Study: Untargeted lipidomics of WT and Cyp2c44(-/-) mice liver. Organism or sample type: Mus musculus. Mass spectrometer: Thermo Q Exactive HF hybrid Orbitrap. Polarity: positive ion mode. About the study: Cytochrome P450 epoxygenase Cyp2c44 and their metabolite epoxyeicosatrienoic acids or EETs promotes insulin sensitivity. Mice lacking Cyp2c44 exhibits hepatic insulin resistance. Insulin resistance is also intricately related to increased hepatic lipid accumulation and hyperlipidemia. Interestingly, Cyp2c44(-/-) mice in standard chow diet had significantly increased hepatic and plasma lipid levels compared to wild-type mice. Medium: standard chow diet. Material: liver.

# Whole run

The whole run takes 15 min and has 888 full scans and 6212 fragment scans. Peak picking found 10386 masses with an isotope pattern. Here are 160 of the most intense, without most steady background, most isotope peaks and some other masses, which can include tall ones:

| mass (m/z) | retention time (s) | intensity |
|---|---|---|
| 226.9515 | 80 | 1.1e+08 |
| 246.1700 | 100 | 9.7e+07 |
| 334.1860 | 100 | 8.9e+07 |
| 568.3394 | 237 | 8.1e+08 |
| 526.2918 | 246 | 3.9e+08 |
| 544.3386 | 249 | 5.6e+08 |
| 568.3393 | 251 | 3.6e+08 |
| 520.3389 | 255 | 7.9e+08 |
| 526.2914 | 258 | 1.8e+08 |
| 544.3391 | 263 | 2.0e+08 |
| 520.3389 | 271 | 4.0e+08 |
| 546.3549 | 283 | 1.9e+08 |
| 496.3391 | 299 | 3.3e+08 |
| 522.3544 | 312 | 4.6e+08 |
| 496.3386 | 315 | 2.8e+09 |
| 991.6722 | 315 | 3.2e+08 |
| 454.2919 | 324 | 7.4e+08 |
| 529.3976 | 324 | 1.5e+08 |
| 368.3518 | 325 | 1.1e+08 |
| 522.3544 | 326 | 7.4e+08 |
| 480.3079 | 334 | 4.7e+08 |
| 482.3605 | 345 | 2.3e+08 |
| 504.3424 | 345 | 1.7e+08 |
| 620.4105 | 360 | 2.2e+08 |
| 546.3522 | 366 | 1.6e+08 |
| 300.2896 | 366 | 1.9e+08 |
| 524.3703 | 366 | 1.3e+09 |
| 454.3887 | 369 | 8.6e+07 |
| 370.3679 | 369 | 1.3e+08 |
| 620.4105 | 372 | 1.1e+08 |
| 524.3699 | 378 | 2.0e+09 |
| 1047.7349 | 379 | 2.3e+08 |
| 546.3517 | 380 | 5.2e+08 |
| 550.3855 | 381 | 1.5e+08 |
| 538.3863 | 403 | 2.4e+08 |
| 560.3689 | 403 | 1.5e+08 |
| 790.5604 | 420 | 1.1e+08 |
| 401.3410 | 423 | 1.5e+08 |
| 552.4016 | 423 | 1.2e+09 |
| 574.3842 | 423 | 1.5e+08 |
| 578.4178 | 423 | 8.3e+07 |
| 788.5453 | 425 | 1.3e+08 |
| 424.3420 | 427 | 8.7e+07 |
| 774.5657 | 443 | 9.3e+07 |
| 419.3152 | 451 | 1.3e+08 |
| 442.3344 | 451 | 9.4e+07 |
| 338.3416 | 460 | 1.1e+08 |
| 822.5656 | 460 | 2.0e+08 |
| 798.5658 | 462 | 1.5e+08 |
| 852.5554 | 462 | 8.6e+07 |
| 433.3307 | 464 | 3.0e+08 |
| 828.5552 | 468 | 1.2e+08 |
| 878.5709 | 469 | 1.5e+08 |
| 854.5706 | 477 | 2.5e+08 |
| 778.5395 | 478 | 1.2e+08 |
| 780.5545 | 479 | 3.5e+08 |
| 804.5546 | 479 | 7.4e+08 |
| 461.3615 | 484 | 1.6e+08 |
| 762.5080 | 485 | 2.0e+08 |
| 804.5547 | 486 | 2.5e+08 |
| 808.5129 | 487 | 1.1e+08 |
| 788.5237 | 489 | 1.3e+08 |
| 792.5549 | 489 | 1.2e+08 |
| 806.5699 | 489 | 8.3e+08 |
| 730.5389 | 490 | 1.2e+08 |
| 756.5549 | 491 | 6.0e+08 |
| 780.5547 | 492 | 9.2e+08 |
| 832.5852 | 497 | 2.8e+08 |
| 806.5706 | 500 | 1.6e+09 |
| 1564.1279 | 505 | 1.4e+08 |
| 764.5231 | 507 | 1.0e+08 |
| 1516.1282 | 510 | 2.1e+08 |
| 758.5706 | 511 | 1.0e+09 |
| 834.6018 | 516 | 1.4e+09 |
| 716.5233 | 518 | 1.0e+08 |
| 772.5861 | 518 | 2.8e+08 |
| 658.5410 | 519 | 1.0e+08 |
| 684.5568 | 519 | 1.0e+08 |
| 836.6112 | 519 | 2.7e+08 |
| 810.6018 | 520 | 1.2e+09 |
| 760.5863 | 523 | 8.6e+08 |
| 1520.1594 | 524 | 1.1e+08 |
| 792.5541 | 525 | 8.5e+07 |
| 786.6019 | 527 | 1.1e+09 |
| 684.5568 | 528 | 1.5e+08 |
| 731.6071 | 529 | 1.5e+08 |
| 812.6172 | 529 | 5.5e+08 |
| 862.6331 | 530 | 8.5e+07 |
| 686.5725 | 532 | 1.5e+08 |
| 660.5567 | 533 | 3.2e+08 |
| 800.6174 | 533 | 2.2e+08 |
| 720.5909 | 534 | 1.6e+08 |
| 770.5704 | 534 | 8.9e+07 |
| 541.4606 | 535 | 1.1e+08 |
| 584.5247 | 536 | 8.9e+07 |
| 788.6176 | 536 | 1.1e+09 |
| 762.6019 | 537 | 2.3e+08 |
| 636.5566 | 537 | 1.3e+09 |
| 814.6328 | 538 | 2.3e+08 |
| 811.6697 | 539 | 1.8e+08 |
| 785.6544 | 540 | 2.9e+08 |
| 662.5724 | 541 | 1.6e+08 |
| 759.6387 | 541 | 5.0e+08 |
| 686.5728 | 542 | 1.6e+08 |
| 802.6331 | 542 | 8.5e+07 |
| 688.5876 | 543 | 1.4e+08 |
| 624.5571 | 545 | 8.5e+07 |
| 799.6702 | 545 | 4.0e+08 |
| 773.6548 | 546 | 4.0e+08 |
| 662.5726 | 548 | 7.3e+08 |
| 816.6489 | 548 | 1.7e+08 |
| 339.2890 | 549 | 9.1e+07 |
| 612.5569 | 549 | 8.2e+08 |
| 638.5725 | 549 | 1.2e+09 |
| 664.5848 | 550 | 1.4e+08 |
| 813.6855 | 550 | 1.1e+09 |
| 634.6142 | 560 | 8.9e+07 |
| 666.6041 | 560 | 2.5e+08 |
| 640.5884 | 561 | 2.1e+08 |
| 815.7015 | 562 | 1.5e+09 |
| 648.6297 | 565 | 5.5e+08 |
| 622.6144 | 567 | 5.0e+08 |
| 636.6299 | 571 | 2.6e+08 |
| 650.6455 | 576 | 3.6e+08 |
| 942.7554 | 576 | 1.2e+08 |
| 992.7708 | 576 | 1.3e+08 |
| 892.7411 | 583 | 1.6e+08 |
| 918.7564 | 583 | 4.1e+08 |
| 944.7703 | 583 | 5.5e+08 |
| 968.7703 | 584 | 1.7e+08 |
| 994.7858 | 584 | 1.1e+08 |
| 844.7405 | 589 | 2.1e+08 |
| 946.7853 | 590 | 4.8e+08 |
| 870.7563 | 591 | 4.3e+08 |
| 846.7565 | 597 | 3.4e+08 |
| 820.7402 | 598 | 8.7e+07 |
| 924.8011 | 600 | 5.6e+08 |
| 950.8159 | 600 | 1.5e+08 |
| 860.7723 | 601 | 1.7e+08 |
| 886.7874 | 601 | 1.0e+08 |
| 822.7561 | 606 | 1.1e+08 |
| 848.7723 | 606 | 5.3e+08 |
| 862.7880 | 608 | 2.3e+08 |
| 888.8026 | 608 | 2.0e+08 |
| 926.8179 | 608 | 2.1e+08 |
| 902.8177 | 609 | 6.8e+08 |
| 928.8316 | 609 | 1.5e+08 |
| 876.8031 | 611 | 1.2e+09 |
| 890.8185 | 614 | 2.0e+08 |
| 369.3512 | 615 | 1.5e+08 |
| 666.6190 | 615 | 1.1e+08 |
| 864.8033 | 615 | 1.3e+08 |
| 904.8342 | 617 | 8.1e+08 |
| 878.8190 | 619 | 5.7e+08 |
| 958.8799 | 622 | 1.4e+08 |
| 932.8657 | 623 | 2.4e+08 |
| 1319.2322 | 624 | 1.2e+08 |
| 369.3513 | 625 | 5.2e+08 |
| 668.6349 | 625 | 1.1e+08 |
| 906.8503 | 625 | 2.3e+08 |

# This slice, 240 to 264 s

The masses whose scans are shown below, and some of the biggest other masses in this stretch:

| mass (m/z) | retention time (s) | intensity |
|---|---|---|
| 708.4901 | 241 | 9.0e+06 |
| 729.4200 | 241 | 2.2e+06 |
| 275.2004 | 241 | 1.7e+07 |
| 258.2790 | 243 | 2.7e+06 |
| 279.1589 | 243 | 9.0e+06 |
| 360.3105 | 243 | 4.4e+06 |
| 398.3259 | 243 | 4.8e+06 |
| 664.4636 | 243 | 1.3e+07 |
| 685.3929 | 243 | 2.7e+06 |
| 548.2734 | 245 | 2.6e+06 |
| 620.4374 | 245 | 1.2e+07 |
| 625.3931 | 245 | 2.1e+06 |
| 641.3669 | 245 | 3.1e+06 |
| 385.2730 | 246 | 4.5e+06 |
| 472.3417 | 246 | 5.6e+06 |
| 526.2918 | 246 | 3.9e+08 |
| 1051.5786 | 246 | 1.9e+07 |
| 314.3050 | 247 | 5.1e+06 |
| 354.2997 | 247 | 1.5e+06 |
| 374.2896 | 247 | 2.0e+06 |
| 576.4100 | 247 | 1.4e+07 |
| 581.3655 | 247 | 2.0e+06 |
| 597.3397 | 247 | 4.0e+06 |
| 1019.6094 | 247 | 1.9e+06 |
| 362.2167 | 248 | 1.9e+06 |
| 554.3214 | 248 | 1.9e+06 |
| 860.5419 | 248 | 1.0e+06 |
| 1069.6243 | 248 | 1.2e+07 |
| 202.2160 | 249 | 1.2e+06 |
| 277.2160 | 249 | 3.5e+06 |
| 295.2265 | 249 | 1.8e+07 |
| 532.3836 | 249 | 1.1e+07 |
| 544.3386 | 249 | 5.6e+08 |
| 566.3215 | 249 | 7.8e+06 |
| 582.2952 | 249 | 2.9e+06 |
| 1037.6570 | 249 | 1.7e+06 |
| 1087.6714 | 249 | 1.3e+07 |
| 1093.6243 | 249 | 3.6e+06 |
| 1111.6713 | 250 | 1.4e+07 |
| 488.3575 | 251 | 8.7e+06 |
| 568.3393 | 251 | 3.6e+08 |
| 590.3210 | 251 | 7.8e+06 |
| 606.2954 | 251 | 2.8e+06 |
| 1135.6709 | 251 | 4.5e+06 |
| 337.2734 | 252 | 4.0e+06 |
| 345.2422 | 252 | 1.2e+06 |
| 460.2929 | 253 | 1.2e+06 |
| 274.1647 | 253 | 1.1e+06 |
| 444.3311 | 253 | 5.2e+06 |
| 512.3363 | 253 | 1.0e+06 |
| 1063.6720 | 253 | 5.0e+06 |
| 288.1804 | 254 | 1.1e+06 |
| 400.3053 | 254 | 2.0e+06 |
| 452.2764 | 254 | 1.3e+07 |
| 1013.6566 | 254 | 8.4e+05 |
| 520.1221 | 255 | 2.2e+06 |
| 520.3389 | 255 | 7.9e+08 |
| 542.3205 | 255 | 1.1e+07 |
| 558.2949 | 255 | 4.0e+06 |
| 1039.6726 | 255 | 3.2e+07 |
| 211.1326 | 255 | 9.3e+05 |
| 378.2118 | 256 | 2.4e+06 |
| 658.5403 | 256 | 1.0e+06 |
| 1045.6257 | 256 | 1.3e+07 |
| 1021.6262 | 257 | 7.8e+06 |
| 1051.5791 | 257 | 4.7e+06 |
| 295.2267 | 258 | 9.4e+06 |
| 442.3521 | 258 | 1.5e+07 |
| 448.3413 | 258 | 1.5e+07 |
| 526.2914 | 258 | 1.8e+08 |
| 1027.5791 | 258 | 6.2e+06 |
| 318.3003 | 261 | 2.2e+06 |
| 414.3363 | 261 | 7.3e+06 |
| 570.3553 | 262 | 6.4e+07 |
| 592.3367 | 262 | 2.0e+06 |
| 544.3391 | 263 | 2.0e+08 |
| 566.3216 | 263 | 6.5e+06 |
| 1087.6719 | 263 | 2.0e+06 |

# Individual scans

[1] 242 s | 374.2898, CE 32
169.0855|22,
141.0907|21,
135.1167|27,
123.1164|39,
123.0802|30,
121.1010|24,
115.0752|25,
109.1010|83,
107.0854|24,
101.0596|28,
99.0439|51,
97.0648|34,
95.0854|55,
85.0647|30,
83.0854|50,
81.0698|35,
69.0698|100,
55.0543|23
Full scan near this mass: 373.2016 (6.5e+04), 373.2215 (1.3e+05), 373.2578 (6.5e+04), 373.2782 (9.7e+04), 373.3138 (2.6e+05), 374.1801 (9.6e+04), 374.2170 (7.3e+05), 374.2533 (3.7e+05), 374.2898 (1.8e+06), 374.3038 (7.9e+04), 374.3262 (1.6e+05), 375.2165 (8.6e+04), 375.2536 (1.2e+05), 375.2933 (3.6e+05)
C20H40NO5+; most likely C20H36O5 as [M+NH4]+. No structure assigned.
Assigned peaks:
  55.0543 C4H7+
  69.0698 C5H9+
  81.0698 C6H9+
  83.0854 C6H11+
  85.0647 C5H9O+
  95.0854 C7H11+
  97.0648 C6H9O+
  99.0439 C5H7O2+
  101.0596 C5H9O2+
  107.0854 C8H11+
  109.1010 C8H13+
  115.0752 C6H11O2+
  135.1167 C10H15+
  141.0907 C8H13O2+
  169.0855 C9H13O3+

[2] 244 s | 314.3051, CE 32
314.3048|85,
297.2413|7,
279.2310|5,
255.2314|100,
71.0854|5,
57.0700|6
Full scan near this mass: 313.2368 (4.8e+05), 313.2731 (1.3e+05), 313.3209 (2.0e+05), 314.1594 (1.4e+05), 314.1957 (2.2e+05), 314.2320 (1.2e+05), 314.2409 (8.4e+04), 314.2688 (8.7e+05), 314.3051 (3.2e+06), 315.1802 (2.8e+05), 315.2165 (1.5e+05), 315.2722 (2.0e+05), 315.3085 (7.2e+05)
[M]+ of C19H40NO2; a weak lead is trimethyl(2-tetradecanoyloxyethyl)azanium, CCCCCCCCCCCCCC(=O)OCC[N+](C)(C)C or something close to it.
Assigned peaks:
  57.0700 C4H9+
  71.0854 C5H11+
  255.2314 C16H31O2+
  314.3048 C19H40NO2+ (precursor)

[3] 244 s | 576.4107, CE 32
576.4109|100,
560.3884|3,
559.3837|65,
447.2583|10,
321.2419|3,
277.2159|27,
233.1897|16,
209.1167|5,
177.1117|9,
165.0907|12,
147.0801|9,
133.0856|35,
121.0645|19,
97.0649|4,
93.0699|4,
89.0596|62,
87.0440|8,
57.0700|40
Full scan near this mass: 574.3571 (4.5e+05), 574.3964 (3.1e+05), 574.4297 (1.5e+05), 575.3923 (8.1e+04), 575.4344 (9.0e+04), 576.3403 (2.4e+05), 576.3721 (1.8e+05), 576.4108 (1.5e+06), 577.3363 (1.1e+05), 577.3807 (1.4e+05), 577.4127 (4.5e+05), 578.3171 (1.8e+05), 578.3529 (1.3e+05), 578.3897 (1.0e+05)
Tentatively Anapoe-X-114, CC(C)(C)CC(C)(C)c1ccc(OCCOCCOCCOCCOCCOCCOCCOCCO)cc1 (C30H54O9, [M+NH4]+).
Assigned peaks:
  57.0700 C4H9+
  87.0440 C4H7O2+
  89.0596 C4H9O2+
  93.0699 C7H9+
  97.0649 C6H9O+
  121.0645 C8H9O+
  133.0856 C6H13O3+
  147.0801 C10H11O+
  165.0907 C10H13O2+
  177.1117 C8H17O4+
  209.1167 C12H17O3+
  233.1897 C16H25O+
  277.2159 C18H29O2+
  447.2583 C22H39O9+
  559.3837 C30H55O9+
  576.4109 C30H58NO9+ (precursor)
Chance of each structure for C30H54O9 [M+NH4]+:
  53% Anapoe-X-114, CC(C)(C)CC(C)(C)c1ccc(OCCOCCOCCOCCOCCOCCOCCOCCO)cc1
  11% CCCCCCCCc1ccc(OCCOCCOCCOCCOCCOCCOCCOCCO)cc1
  36% not listed

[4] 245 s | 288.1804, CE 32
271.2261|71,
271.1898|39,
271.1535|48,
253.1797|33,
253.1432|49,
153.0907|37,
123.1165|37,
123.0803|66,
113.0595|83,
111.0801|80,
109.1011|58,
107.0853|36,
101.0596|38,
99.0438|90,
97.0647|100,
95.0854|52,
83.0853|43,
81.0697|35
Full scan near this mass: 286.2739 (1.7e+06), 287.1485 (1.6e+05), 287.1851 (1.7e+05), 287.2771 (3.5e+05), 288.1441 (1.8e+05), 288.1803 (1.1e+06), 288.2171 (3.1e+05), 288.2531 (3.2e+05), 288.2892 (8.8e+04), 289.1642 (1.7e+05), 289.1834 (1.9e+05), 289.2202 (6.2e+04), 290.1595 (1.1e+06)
C14H26NO5+; most likely C14H22O5 as [M+NH4]+. No structure assigned.
Assigned peaks:
  81.0697 C6H9+
  83.0853 C6H11+
  95.0854 C7H11+
  97.0647 C6H9O+
  99.0438 C5H7O2+
  101.0596 C5H9O2+
  107.0853 C8H11+
  109.1011 C8H13+
  111.0801 C7H11O+
  113.0595 C6H9O2+
  153.0907 C9H13O2+
  253.1432 C14H21O4+
  271.1535 C14H23O5+

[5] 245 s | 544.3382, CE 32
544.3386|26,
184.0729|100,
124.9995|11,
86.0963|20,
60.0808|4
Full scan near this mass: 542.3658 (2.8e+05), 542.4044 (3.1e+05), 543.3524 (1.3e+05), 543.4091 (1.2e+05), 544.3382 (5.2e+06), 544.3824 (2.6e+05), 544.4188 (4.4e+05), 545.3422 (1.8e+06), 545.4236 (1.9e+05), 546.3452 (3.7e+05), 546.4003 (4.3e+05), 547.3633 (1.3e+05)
Lipid: LPC 20:4 (C28H50NO7P, [M+H]+).
Assigned peaks:
  60.0808 C3H10N+
  86.0963 C5H12N+
  124.9995 C2H6O4P+
  184.0729 C5H15NO4P+
  544.3386 C28H51NO7P+ (precursor)

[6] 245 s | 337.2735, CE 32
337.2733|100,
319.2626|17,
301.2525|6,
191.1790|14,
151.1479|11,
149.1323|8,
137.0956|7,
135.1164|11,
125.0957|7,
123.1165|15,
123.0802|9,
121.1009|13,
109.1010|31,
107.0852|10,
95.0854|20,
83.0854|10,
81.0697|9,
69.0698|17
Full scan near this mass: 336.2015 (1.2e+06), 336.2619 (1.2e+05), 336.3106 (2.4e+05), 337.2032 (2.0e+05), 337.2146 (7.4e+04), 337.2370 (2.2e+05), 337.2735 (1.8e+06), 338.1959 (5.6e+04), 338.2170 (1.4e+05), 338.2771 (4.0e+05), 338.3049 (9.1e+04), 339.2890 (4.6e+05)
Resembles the [M+H]+ spectrum of FA 18:2 (m/z 281.2475); the precursor differs by +C3H4O. (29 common, 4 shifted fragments) Ion C21H37O3+, neutral C21H36O3. Treat the relationship as a lead only.
Assigned peaks:
  69.0698 C5H9+
  81.0697 C6H9+
  83.0854 C6H11+
  95.0854 C7H11+
  107.0852 C8H11+
  109.1010 C8H13+
  125.0957 C8H13O+
  135.1164 C10H15+
  137.0956 C9H13O+
  149.1323 C11H17+
  151.1479 C11H19+
  301.2525 C21H33O+
  319.2626 C21H35O2+
  337.2733 C21H37O3+ (precursor)

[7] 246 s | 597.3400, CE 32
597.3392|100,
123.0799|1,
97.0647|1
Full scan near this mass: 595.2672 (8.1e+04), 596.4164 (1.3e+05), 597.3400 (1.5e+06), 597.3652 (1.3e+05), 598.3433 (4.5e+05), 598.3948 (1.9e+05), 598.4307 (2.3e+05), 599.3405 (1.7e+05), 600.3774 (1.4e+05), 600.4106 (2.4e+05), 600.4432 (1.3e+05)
Comes out with scan 3, and the two masses fit one molecule, C30H54O9, as [M+NH4]+ there and [M+K]+ here. So this ion is probably C30H54KO9+.
Assigned peaks:
  97.0647 C6H9O+
  597.3392 C30H54KO9+ (precursor)

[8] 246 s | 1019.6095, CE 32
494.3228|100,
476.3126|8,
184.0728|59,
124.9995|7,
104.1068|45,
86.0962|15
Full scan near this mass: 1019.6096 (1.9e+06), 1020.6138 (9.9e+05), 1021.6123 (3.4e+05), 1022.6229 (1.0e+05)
By mass alone: 104.1068 C5H14NO+, 86.0962 C5H12N+. Formula: undetermined. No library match.

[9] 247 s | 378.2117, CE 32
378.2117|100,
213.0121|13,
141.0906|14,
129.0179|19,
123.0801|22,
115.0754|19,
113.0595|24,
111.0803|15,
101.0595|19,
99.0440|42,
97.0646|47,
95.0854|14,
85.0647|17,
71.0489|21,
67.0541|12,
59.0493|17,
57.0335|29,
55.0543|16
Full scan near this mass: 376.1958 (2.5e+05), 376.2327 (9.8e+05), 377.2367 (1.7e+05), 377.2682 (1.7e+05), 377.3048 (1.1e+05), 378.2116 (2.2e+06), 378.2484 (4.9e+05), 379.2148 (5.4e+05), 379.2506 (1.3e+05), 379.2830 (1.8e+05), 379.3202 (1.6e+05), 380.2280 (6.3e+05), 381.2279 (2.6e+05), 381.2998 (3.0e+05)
The ion is C17H32NO8+.
Assigned peaks:
  55.0543 C4H7+
  57.0335 C3H5O+
  59.0493 C3H7O+
  67.0541 C5H7+
  71.0489 C4H7O+
  85.0647 C5H9O+
  95.0854 C7H11+
  97.0646 C6H9O+
  99.0440 C5H7O2+
  101.0595 C5H9O2+
  111.0803 C7H11O+
  113.0595 C6H9O2+
  115.0754 C6H11O2+
  129.0179 C5H5O4+
  141.0906 C8H13O2+
  378.2117 C17H32NO8+ (precursor)
Chance of each structure for C17H28O8 [M+NH4]+:
  12% C(OCC(COCC1CO1)(COCC1CO1)COCC1CO1)C1CO1
  88% not listed

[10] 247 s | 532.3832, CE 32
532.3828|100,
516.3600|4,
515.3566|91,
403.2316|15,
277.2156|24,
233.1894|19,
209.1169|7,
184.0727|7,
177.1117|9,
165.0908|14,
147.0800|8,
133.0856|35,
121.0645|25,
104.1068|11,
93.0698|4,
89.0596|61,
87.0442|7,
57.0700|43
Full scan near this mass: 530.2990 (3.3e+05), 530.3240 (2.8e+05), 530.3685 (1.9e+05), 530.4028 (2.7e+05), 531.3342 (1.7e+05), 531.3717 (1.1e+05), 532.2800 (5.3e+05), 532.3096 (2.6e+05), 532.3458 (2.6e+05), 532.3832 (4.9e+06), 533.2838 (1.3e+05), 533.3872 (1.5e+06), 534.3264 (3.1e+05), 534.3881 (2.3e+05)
[M+NH4]+ of C28H50O8, probably CC(C)(C)CC(C)(C)c1ccc(OCCOCCOCCOCCOCCOCCOCCO)cc1.
Assigned peaks:
  57.0700 C4H9+ from *C(C)(C)C
  87.0442 C4H7O2+
  93.0698 C7H9+
  121.0645 C8H9O+
  147.0800 C10H11O+
  165.0908 C10H13O2+
  209.1169 C12H17O3+
  233.1894 C16H25O+ from *CCOc1ccc(C(C)(C)CC(C)(C)C)cc1
  277.2156 C18H29O2+ from *CCOCCOc1ccc(C(C)(C)CC(C)(C)C)cc1
  403.2316 C20H35O8+ from *c1ccc(OCCOCCOCCOCCOCCOCCOCCO)cc1
  515.3566 C28H51O8+
  532.3828 C28H54NO8+ (precursor)
Chance of each structure for C28H50O8 [M+NH4]+:
  75% CC(C)(C)CC(C)(C)c1ccc(OCCOCCOCCOCCOCCOCCOCCO)cc1
  25% not listed

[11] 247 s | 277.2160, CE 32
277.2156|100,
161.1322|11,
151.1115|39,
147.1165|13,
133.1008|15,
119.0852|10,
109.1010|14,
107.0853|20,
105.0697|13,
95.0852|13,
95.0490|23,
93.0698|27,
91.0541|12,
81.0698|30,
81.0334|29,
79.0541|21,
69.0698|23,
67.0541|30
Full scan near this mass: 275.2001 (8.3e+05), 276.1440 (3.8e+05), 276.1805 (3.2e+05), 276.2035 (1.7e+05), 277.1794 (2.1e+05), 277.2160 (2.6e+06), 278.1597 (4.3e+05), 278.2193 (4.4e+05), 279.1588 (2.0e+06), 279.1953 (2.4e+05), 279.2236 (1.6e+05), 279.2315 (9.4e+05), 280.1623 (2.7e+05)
Appears at about the same time as scan 10, which has this ion among its fragments, so it may be a piece broken off in the ion source. From this scan alone: The ion is C18H29O2+. May be an in-source fragment.
Assigned peaks:
  67.0541 C5H7+
  69.0698 C5H9+
  79.0541 C6H7+
  81.0334 C5H5O+
  81.0698 C6H9+
  91.0541 C7H7+
  93.0698 C7H9+
  95.0490 C6H7O+
  95.0852 C7H11+
  105.0697 C8H9+
  107.0853 C8H11+
  109.1010 C8H13+
  119.0852 C9H11+
  133.1008 C10H13+
  147.1165 C11H15+
  151.1115 C10H15O+
  161.1322 C12H17+
  277.2156 C18H29O2+ (precursor)

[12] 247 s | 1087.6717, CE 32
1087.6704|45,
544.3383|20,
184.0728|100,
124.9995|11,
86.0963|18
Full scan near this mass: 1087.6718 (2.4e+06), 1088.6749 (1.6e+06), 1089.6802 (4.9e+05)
Elutes with scan 5, and together they fit one molecule, C28H50NO7P, as [M+H]+ there and [2M+H]+ here. So this ion is probably C56H101N2O14P2+.
Assigned peaks:
  86.0963 C5H12N+
  124.9995 C2H6O4P+
  184.0728 C5H15NO4P+
  1087.6704 C56H101N2O14P2+ (precursor)

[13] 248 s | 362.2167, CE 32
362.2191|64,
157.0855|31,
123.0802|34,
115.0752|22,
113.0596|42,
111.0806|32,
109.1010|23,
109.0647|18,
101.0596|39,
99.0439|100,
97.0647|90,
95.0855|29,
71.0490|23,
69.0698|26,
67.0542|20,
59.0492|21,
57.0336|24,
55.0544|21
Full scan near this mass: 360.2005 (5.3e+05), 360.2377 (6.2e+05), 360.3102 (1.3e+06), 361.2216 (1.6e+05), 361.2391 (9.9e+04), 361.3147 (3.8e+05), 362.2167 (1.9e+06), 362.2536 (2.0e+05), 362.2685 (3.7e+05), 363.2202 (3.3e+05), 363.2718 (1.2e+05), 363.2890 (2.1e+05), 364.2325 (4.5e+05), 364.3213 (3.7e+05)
Tentative composition C17H32NO7+.
Assigned peaks:
  55.0544 C4H7+
  57.0336 C3H5O+
  59.0492 C3H7O+
  67.0542 C5H7+
  69.0698 C5H9+
  71.0490 C4H7O+
  95.0855 C7H11+
  97.0647 C6H9O+
  99.0439 C5H7O2+
  101.0596 C5H9O2+
  109.0647 C7H9O+
  109.1010 C8H13+
  111.0806 C7H11O+
  113.0596 C6H9O2+
  115.0752 C6H11O2+
  157.0855 C8H13O3+
  362.2191 C17H32NO7+ (precursor)
Chance of each structure for C17H28O7 [M+NH4]+:
  15% Monic acid A, CC(=CC(=O)O)CC1OCC(CC2OC2C(C)C(C)O)C(O)C1O
  85% not listed

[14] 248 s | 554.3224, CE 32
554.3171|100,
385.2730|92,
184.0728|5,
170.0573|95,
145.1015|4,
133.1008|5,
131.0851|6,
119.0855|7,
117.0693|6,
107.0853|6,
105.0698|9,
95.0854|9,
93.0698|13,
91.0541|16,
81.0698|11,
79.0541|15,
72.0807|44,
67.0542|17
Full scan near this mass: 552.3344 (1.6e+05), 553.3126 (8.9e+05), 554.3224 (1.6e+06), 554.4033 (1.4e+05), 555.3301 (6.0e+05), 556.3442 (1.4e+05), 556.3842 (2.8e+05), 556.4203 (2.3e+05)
Ranked ion formulas (unconfirmed): C29H49NO7P+, score 0.76; C31H44N3O6+, score 0.18. Top candidate: [M+H]+ of C29H48NO7P. If C29H49NO7P+: peaks explained: 184.0728 C5H15NO4P+, 170.0573 C4H13NO4P+, 145.1015 C11H13+, 133.1008 C10H13+, 131.0851 C10H11+, 119.0855 C9H11+, 117.0693 C9H9+, 107.0853 C8H11+, 105.0698 C8H9+, 95.0854 C7H11+, 93.0698 C7H9+, 91.0541 C7H7+, 81.0698 C6H9+, 79.0541 C6H7+, 72.0807 C4H10N+, 67.0542 C5H7+. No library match.

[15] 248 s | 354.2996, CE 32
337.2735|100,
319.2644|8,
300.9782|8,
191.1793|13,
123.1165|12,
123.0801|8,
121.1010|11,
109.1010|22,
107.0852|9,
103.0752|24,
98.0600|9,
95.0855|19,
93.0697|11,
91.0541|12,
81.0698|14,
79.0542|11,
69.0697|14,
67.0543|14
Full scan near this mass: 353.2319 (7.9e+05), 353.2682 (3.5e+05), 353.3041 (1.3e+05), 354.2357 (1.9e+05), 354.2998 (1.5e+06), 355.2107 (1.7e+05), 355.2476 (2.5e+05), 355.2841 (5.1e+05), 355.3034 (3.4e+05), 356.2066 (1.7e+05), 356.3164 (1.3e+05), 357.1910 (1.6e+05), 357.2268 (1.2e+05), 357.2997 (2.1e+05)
The ion is C21H40NO3+.
Assigned peaks:
  67.0543 C5H7+
  69.0697 C5H9+
  79.0542 C6H7+
  81.0698 C6H9+
  91.0541 C7H7+
  93.0697 C7H9+
  95.0855 C7H11+
  103.0752 C5H11O2+
  107.0852 C8H11+
  109.1010 C8H13+
  191.1793 C14H23+
  319.2644 C21H35O2+
  337.2735 C21H37O3+

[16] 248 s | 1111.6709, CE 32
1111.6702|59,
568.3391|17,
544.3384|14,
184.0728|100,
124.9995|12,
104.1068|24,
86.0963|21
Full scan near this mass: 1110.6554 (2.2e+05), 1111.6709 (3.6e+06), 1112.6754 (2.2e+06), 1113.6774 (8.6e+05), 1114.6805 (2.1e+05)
By mass alone: 104.1068 C5H14NO+, 86.0963 C5H12N+. Formula: undetermined. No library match.

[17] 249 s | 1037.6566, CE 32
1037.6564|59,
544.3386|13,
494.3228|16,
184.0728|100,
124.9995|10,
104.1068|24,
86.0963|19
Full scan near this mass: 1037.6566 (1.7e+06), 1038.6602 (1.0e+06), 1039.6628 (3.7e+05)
By mass alone: 104.1068 C5H14NO+, 86.0963 C5H12N+. Formula: undetermined. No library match.

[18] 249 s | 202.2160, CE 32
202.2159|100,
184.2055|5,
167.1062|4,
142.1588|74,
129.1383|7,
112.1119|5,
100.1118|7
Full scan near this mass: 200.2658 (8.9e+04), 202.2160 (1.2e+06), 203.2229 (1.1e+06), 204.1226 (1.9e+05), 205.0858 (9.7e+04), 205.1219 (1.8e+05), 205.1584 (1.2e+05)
C12H28NO+; most likely C12H27NO as [M+H]+. No structure assigned.
Assigned peaks:
  100.1118 C6H14N+
  142.1588 C9H20N+
  184.2055 C12H26N+
  202.2159 C12H28NO+ (precursor)
Chance of each structure for C12H27NO [M+H]+:
  16% 4-(dibutylamino)butan-2-ol, CCCCN(CCCC)CCC(C)O (in silico)
  84% not listed

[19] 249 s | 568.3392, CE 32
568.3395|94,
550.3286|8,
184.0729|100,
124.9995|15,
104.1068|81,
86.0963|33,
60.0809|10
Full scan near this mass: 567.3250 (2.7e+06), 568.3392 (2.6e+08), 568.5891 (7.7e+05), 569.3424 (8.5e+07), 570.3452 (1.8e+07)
Lipid: LPC 22:6 (C30H50NO7P, [M+H]+).
Assigned peaks:
  60.0809 C3H10N+
  86.0963 C5H12N+
  104.1068 C5H14NO+
  124.9995 C2H6O4P+
  184.0729 C5H15NO4P+
  550.3286 C30H49NO6P+
  568.3395 C30H51NO7P+ (precursor)

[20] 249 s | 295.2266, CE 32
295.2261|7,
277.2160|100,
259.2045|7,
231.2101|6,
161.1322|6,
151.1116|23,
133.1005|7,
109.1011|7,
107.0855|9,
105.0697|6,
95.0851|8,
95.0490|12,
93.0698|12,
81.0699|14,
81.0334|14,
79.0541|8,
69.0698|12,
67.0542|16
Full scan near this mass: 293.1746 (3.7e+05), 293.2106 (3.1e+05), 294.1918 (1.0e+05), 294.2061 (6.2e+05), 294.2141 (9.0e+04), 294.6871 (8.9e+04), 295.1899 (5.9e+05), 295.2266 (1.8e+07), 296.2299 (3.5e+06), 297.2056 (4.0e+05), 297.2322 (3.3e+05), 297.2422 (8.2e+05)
A weak lead: FA 18:3;O, C18H30O3, [M+H]+.
Assigned peaks:
  67.0542 C5H7+
  69.0698 C5H9+
  79.0541 C6H7+
  81.0334 C5H5O+
  81.0699 C6H9+
  93.0698 C7H9+
  95.0490 C6H7O+
  95.0851 C7H11+
  105.0697 C8H9+
  107.0855 C8H11+
  109.1011 C8H13+
  133.1005 C10H13+
  151.1116 C10H15O+
  161.1322 C12H17+
  231.2101 C17H27+
  259.2045 C18H27O+
  277.2160 C18H29O2+
  295.2261 C18H31O3+ (precursor)

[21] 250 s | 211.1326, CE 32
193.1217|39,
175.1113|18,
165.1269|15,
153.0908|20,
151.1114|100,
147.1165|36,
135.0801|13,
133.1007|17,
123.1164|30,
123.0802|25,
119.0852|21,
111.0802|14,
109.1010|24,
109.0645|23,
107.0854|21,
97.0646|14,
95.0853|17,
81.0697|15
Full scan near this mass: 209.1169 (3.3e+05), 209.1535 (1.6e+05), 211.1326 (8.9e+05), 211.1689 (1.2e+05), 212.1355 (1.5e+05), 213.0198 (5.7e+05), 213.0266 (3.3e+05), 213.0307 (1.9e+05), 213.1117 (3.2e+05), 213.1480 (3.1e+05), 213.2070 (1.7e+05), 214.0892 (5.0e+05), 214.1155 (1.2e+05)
The ion is C12H19O3+.
Assigned peaks:
  81.0697 C6H9+
  95.0853 C7H11+
  97.0646 C6H9O+
  107.0854 C8H11+
  109.0645 C7H9O+
  109.1010 C8H13+
  111.0802 C7H11O+
  119.0852 C9H11+
  133.1007 C10H13+
  135.0801 C9H11O+
  147.1165 C11H15+
  151.1114 C10H15O+
  153.0908 C9H13O2+
  165.1269 C11H17O+
  175.1113 C12H15O+
  193.1217 C12H17O2+

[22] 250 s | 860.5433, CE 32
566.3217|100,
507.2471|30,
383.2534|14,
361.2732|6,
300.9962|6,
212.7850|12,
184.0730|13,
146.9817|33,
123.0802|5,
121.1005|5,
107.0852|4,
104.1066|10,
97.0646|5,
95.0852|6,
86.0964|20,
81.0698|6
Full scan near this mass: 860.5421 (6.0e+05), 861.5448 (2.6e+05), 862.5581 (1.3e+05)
By mass alone: 104.1066 C5H14NO+, 95.0852 C7H11+, 86.0964 C5H12N+, 81.0698 C6H9+. Formula: undetermined. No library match.

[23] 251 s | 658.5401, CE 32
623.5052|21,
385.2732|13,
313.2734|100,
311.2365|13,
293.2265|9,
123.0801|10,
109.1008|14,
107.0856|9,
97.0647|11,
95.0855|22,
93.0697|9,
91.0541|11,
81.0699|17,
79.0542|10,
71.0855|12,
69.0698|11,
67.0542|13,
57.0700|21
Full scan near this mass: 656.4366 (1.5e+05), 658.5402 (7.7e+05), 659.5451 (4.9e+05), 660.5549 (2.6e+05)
Fragments are those of a diacylglycerol. Mass fits DG 16:0_22:6, C41H68O5, as [M+NH4]+.
Assigned peaks:
  57.0700 C4H9+
  67.0542 C5H7+
  69.0698 C5H9+
  71.0855 C5H11+
  79.0542 C6H7+
  81.0699 C6H9+
  91.0541 C7H7+
  93.0697 C7H9+
  95.0855 C7H11+
  97.0647 C6H9O+
  107.0856 C8H11+
  109.1008 C8H13+
  293.2265 C22H29+
  311.2365 C22H31O+
  313.2734 C19H37O3+
  385.2732 C25H37O3+
  623.5052 C41H67O4+

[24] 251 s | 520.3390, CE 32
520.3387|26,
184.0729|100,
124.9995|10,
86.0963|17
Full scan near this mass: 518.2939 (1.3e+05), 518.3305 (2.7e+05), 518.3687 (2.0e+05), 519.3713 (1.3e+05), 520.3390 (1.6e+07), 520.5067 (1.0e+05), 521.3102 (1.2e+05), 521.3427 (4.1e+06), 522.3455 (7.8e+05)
The ion is C26H51NO7P+.
Assigned peaks:
  86.0963 C5H12N+
  124.9995 C2H6O4P+
  184.0729 C5H15NO4P+
  520.3387 C26H51NO7P+ (precursor)

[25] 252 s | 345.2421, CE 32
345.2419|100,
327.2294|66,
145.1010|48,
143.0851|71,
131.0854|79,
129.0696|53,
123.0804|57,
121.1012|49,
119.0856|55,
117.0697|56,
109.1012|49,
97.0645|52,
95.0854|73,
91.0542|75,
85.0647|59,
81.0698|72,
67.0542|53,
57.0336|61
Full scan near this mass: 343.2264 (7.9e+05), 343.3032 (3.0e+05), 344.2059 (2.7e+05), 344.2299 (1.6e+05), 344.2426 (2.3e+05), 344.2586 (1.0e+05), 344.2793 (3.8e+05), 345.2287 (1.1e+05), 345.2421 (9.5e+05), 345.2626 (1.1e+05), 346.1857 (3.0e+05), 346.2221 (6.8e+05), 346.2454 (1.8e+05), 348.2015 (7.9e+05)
The ion is C22H33O3+.
Assigned peaks:
  57.0336 C3H5O+
  67.0542 C5H7+
  81.0698 C6H9+
  85.0647 C5H9O+
  91.0542 C7H7+
  95.0854 C7H11+
  97.0645 C6H9O+
  109.1012 C8H13+
  117.0697 C9H9+
  119.0856 C9H11+
  129.0696 C10H9+
  131.0854 C10H11+
  143.0851 C11H11+
  145.1010 C11H13+
  327.2294 C22H31O2+
  345.2419 C22H33O3+ (precursor)

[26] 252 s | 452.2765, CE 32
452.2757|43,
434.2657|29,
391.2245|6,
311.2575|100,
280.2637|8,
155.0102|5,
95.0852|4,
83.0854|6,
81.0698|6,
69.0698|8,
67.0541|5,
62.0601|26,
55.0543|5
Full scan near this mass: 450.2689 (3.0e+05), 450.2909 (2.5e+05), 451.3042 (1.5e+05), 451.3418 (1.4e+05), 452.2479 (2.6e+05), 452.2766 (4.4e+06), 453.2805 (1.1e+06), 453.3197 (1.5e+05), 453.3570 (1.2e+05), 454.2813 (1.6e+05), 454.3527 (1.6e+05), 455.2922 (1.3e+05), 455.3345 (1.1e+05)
Level 3: LPE 16:1 | C21H42NO7P | [M+H]+.
Assigned peaks:
  55.0543 C4H7+
  62.0601 C2H8NO+
  67.0541 C5H7+
  69.0698 C5H9+
  81.0698 C6H9+
  83.0854 C6H11+
  95.0852 C7H11+
  155.0102 C3H8O5P+
  280.2637 C18H34NO+
  311.2575 C19H35O3+
  391.2245 C19H36O6P+
  434.2657 C21H41NO6P+
  452.2757 C21H43NO7P+ (precursor)

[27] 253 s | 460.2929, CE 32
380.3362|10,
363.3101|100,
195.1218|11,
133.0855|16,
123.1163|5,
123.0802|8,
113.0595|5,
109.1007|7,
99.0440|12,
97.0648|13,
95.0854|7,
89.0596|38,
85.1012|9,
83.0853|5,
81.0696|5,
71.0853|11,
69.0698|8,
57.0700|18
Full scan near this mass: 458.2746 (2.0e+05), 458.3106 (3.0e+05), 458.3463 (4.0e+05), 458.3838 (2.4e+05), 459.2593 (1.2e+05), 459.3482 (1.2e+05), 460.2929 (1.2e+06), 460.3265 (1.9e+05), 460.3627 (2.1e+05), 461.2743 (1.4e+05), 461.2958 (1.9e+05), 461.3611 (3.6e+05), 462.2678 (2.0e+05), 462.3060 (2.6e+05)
[M+NH4]+ of C20H42O8S; a weak lead is CCCCCCCCCCCCOCCOCCOCCOCCOS(=O)(=O)O or something close to it.
Assigned peaks:
  57.0700 C4H9+
  69.0698 C5H9+
  71.0853 C5H11+
  81.0696 C6H9+
  83.0853 C6H11+
  85.1012 C6H13+
  89.0596 C4H9O2+
  95.0854 C7H11+
  97.0648 C6H9O+
  99.0440 C5H7O2+
  109.1007 C8H13+
  113.0595 C6H9O2+
  133.0855 C6H13O3+
  195.1218 C8H19O5+
  363.3101 C20H43O5+

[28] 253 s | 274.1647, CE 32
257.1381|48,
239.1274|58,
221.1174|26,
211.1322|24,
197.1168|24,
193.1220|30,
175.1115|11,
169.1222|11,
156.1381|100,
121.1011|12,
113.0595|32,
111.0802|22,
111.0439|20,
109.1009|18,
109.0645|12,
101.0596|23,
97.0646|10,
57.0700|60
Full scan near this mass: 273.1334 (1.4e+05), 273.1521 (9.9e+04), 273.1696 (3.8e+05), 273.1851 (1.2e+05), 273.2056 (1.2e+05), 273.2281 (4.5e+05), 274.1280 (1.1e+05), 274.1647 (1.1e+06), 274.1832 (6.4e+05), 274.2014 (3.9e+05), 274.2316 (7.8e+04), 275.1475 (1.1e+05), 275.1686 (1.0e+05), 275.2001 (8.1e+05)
The ion is C13H24NO5+.
Assigned peaks:
  57.0700 C4H9+
  97.0646 C6H9O+
  101.0596 C5H9O2+
  109.0645 C7H9O+
  109.1009 C8H13+
  111.0439 C6H7O2+
  111.0802 C7H11O+
  113.0595 C6H9O2+
  156.1381 C9H18NO+
  169.1222 C10H17O2+
  175.1115 C12H15O+
  193.1220 C12H17O2+
  197.1168 C11H17O3+
  211.1322 C12H19O3+
  221.1174 C13H17O3+
  239.1274 C13H19O4+
  257.1381 C13H21O5+

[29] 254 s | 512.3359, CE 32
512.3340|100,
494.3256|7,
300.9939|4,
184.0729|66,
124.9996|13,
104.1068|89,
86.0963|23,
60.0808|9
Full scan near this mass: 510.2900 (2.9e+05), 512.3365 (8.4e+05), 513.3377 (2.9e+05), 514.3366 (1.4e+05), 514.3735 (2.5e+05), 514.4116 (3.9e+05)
A weak lead: LPC 16:0;O, C24H50NO8P, [M+H]+.
Assigned peaks:
  60.0808 C3H10N+
  86.0963 C5H12N+
  104.1068 C5H14NO+
  124.9996 C2H6O4P+
  184.0729 C5H15NO4P+
  494.3256 C24H49NO7P+
  512.3340 C24H51NO8P+ (precursor)

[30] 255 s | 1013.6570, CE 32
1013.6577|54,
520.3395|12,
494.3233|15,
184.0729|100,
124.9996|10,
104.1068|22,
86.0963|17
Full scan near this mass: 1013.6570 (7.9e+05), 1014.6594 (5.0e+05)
By mass alone: 104.1068 C5H14NO+, 86.0963 C5H12N+. Formula: undetermined. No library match.

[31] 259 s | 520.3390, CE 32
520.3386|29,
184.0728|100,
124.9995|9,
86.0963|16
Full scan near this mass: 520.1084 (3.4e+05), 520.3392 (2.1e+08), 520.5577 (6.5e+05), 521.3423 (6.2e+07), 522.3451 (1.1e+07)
The ion is C26H51NO7P+.
Assigned peaks:
  86.0963 C5H12N+
  124.9995 C2H6O4P+
  184.0728 C5H15NO4P+
  520.3386 C26H51NO7P+ (precursor)

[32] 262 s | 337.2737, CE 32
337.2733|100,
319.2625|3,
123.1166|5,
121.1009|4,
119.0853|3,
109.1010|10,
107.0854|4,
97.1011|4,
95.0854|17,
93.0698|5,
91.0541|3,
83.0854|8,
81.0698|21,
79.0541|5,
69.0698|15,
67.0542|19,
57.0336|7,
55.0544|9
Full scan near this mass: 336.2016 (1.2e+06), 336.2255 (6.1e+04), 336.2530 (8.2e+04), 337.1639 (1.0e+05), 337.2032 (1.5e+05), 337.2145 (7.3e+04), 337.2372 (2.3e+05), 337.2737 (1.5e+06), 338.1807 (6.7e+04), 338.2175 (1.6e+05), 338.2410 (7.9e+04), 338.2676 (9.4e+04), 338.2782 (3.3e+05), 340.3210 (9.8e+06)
The ion is C21H37O3+.
Assigned peaks:
  55.0544 C4H7+
  57.0336 C3H5O+
  67.0542 C5H7+
  69.0698 C5H9+
  79.0541 C6H7+
  81.0698 C6H9+
  83.0854 C6H11+
  91.0541 C7H7+
  93.0698 C7H9+
  95.0854 C7H11+
  97.1011 C7H13+
  107.0854 C8H11+
  109.1010 C8H13+
  119.0853 C9H11+
  319.2625 C21H35O2+
  337.2733 C21H37O3+ (precursor)

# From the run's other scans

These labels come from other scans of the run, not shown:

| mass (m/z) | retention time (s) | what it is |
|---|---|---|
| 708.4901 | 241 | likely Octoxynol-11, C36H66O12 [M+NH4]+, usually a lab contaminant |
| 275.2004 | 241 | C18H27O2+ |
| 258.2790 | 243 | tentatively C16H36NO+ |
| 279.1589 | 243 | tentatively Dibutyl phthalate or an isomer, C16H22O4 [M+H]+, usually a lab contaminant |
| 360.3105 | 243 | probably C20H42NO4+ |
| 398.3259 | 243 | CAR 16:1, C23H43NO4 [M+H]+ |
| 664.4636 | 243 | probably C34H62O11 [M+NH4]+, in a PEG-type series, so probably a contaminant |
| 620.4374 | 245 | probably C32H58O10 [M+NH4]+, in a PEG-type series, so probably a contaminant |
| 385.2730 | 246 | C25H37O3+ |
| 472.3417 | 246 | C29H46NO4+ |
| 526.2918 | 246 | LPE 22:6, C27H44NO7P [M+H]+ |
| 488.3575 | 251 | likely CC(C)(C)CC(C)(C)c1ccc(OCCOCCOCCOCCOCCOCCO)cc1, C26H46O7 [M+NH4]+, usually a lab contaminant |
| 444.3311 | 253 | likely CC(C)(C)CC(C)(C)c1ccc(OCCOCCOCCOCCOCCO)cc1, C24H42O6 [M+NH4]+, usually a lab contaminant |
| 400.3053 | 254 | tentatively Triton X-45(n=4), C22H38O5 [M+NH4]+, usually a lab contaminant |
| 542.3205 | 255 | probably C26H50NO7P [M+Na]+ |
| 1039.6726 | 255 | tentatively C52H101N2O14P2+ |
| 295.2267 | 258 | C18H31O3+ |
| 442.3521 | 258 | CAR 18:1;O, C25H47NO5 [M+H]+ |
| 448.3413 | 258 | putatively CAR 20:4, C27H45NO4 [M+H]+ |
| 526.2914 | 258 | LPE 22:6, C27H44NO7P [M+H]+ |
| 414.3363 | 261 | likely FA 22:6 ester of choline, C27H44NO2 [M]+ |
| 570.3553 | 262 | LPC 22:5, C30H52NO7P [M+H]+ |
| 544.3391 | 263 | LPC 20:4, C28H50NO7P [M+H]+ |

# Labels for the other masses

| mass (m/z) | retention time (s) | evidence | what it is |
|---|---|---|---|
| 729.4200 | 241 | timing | probably [M+K]+ of the molecule that gives 708.4901 (likely Octoxynol-11), usually a lab contaminant |
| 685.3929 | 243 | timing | probably [M+K]+ of the molecule that gives 664.4636 (C34H62O11), in a PEG-type series, so probably a contaminant |
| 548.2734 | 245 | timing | probably [M+Na]+ of the molecule that gives 526.2918 (LPE 22:6) |
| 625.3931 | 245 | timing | probably [M+Na]+ of the molecule that gives 620.4374 (C32H58O10), in a PEG-type series, so probably a contaminant |
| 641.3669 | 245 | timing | probably [M+K]+ of the molecule that gives 620.4374 (C32H58O10), in a PEG-type series, so probably a contaminant |
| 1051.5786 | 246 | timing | probably [2M+H]+ of the molecule that gives 526.2918 (LPE 22:6) |
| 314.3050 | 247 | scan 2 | tentatively trimethyl(2-tetradecanoyloxyethyl)azanium or an isomer, C19H40NO2 [M]+ |
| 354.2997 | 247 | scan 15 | C21H40NO3+ |
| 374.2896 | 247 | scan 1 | probably C20H36O5 [M+NH4]+ |
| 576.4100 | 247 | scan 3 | tentatively Anapoe-X-114, C30H54O9 [M+NH4]+, usually a lab contaminant |
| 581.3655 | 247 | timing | probably [M+Na]+ of the molecule that gives 576.4100 (tentatively Anapoe-X-114), usually a lab contaminant |
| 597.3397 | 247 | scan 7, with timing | probably [M+K]+ of the molecule that gives 576.4100 (tentatively Anapoe-X-114), usually a lab contaminant |
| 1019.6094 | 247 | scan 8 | unassigned |
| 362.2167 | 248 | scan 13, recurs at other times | tentatively C17H32NO7+ (perhaps background, or a peak's tail) |
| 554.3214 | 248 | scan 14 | unassigned |
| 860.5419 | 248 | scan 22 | unassigned |
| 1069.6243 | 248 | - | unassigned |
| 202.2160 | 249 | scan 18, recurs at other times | probably C12H27NO [M+H]+ (perhaps background, or a peak's tail) |
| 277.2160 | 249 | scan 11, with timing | C18H29O2+, probably an in-source fragment of the molecule that gives 532.3836 (C28H50O8), usually a lab contaminant |
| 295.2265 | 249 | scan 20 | tentatively FA 18:3;O, C18H30O3 [M+H]+ |
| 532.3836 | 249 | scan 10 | likely CC(C)(C)CC(C)(C)c1ccc(OCCOCCOCCOCCOCCOCCOCCO)cc1, C28H50O8 [M+NH4]+, usually a lab contaminant |
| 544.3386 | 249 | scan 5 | LPC 20:4, C28H50NO7P [M+H]+ |
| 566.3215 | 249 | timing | probably [M+Na]+ of the molecule that gives 544.3386 (LPC 20:4) |
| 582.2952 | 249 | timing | probably [M+K]+ of the molecule that gives 544.3386 (LPC 20:4) |
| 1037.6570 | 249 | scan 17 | unassigned |
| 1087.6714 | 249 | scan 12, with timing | probably [2M+H]+ of the molecule that gives 544.3386 (LPC 20:4) |
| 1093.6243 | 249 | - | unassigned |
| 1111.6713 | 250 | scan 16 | unassigned |
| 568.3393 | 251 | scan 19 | LPC 22:6, C30H50NO7P [M+H]+ |
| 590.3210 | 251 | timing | probably [M+Na]+ of the molecule that gives 568.3393 (LPC 22:6) |
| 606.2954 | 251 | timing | probably [M+K]+ of the molecule that gives 568.3393 (LPC 22:6) |
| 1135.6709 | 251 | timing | probably [2M+H]+ of the molecule that gives 568.3393 (LPC 22:6) |
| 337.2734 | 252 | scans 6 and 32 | probably C21H36O3 [M+H]+ |
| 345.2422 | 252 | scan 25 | C22H33O3+ |
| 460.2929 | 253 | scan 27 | tentatively CCCCCCCCCCCCOCCOCCOCCOCCOS(=O)(=O)O or an isomer, C20H42O8S [M+NH4]+, usually a lab contaminant |
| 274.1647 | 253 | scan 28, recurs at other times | C13H24NO5+ (perhaps background, or a peak's tail) |
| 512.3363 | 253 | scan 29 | tentatively LPC 16:0;O, C24H50NO8P [M+H]+ |
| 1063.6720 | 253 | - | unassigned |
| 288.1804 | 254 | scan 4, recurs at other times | probably C14H22O5 [M+NH4]+ (perhaps background, or a peak's tail) |
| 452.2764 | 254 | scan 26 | LPE 16:1, C21H42NO7P [M+H]+ |
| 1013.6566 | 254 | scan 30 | unassigned |
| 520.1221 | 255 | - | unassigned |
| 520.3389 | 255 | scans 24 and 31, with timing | probably [M+H]+ of the molecule that gives 542.3205 (C26H50NO7P) |
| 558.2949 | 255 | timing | probably [M+K]+ of the molecule that gives 542.3205 (C26H50NO7P) |
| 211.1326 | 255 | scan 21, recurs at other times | C12H19O3+ (perhaps background, or a peak's tail) |
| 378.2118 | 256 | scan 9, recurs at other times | C17H32NO8+ (perhaps background, or a peak's tail) |
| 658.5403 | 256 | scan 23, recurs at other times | DG 16:0_22:6, C41H68O5 [M+NH4]+ (perhaps background, or a peak's tail) |
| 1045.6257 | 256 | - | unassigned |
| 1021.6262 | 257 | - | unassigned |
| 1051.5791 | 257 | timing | probably [2M+H]+ of the molecule that gives 526.2914 (LPE 22:6) |
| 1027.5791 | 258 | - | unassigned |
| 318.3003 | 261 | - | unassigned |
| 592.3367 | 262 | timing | probably [M+Na]+ of the molecule that gives 570.3553 (LPC 22:5) |
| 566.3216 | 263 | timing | probably [M+Na]+ of the molecule that gives 544.3391 (LPC 20:4) |
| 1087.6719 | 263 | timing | probably [2M+H]+ of the molecule that gives 544.3391 (LPC 20:4) |

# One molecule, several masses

- At 241 s, 2 masses probably come from one molecule, likely Octoxynol-11 (C36H66O12), usually a lab contaminant: 708.4901 [M+NH4]+ and 729.4200 [M+K]+.
- At 243 s, 2 masses probably come from one molecule, C34H62O11, in a PEG-type series, so probably a contaminant: 664.4636 [M+NH4]+ and 685.3929 [M+K]+.
- At 245 s, 3 masses probably come from one molecule, C32H58O10, in a PEG-type series, so probably a contaminant: 620.4374 [M+NH4]+, 625.3931 [M+Na]+ and 641.3669 [M+K]+.
- At 246 s, 3 masses probably come from one molecule, LPE 22:6 (C27H44NO7P): 526.2918 [M+H]+, 548.2734 [M+Na]+ and 1051.5786 [2M+H]+.
- At 247 s, 3 masses probably come from one molecule, tentatively Anapoe-X-114 (C30H54O9), usually a lab contaminant: 576.4100 [M+NH4]+, 581.3655 [M+Na]+ and 597.3397 [M+K]+.
- At 249 s, 4 masses probably come from one molecule, LPC 20:4 (C28H50NO7P): 544.3386 [M+H]+, 566.3215 [M+Na]+, 582.2952 [M+K]+ and 1087.6714 [2M+H]+.
- At 249 s, 2 masses probably come from one molecule, likely CC(C)(C)CC(C)(C)c1ccc(OCCOCCOCCOCCOCCOCCOCCO)cc1 (C28H50O8), usually a lab contaminant: 532.3836 [M+NH4]+ and 277.2160 fragment.
- At 251 s, 4 masses probably come from one molecule, LPC 22:6 (C30H50NO7P): 568.3393 [M+H]+, 590.3210 [M+Na]+, 606.2954 [M+K]+ and 1135.6709 [2M+H]+.
- At 255 s, 3 masses probably come from one molecule, C26H50NO7P: 542.3205 [M+Na]+, 520.3389 [M+H]+ and 558.2949 [M+K]+.
- At 258 s, 2 masses probably come from one molecule, LPE 22:6 (C27H44NO7P): 526.2914 [M+H]+ and 1051.5791 [2M+H]+.
- At 262 s, 2 masses probably come from one molecule, LPC 22:5 (C30H52NO7P): 570.3553 [M+H]+ and 592.3367 [M+Na]+.
- At 263 s, 3 masses probably come from one molecule, LPC 20:4 (C28H50NO7P): 544.3391 [M+H]+, 566.3216 [M+Na]+ and 1087.6719 [2M+H]+.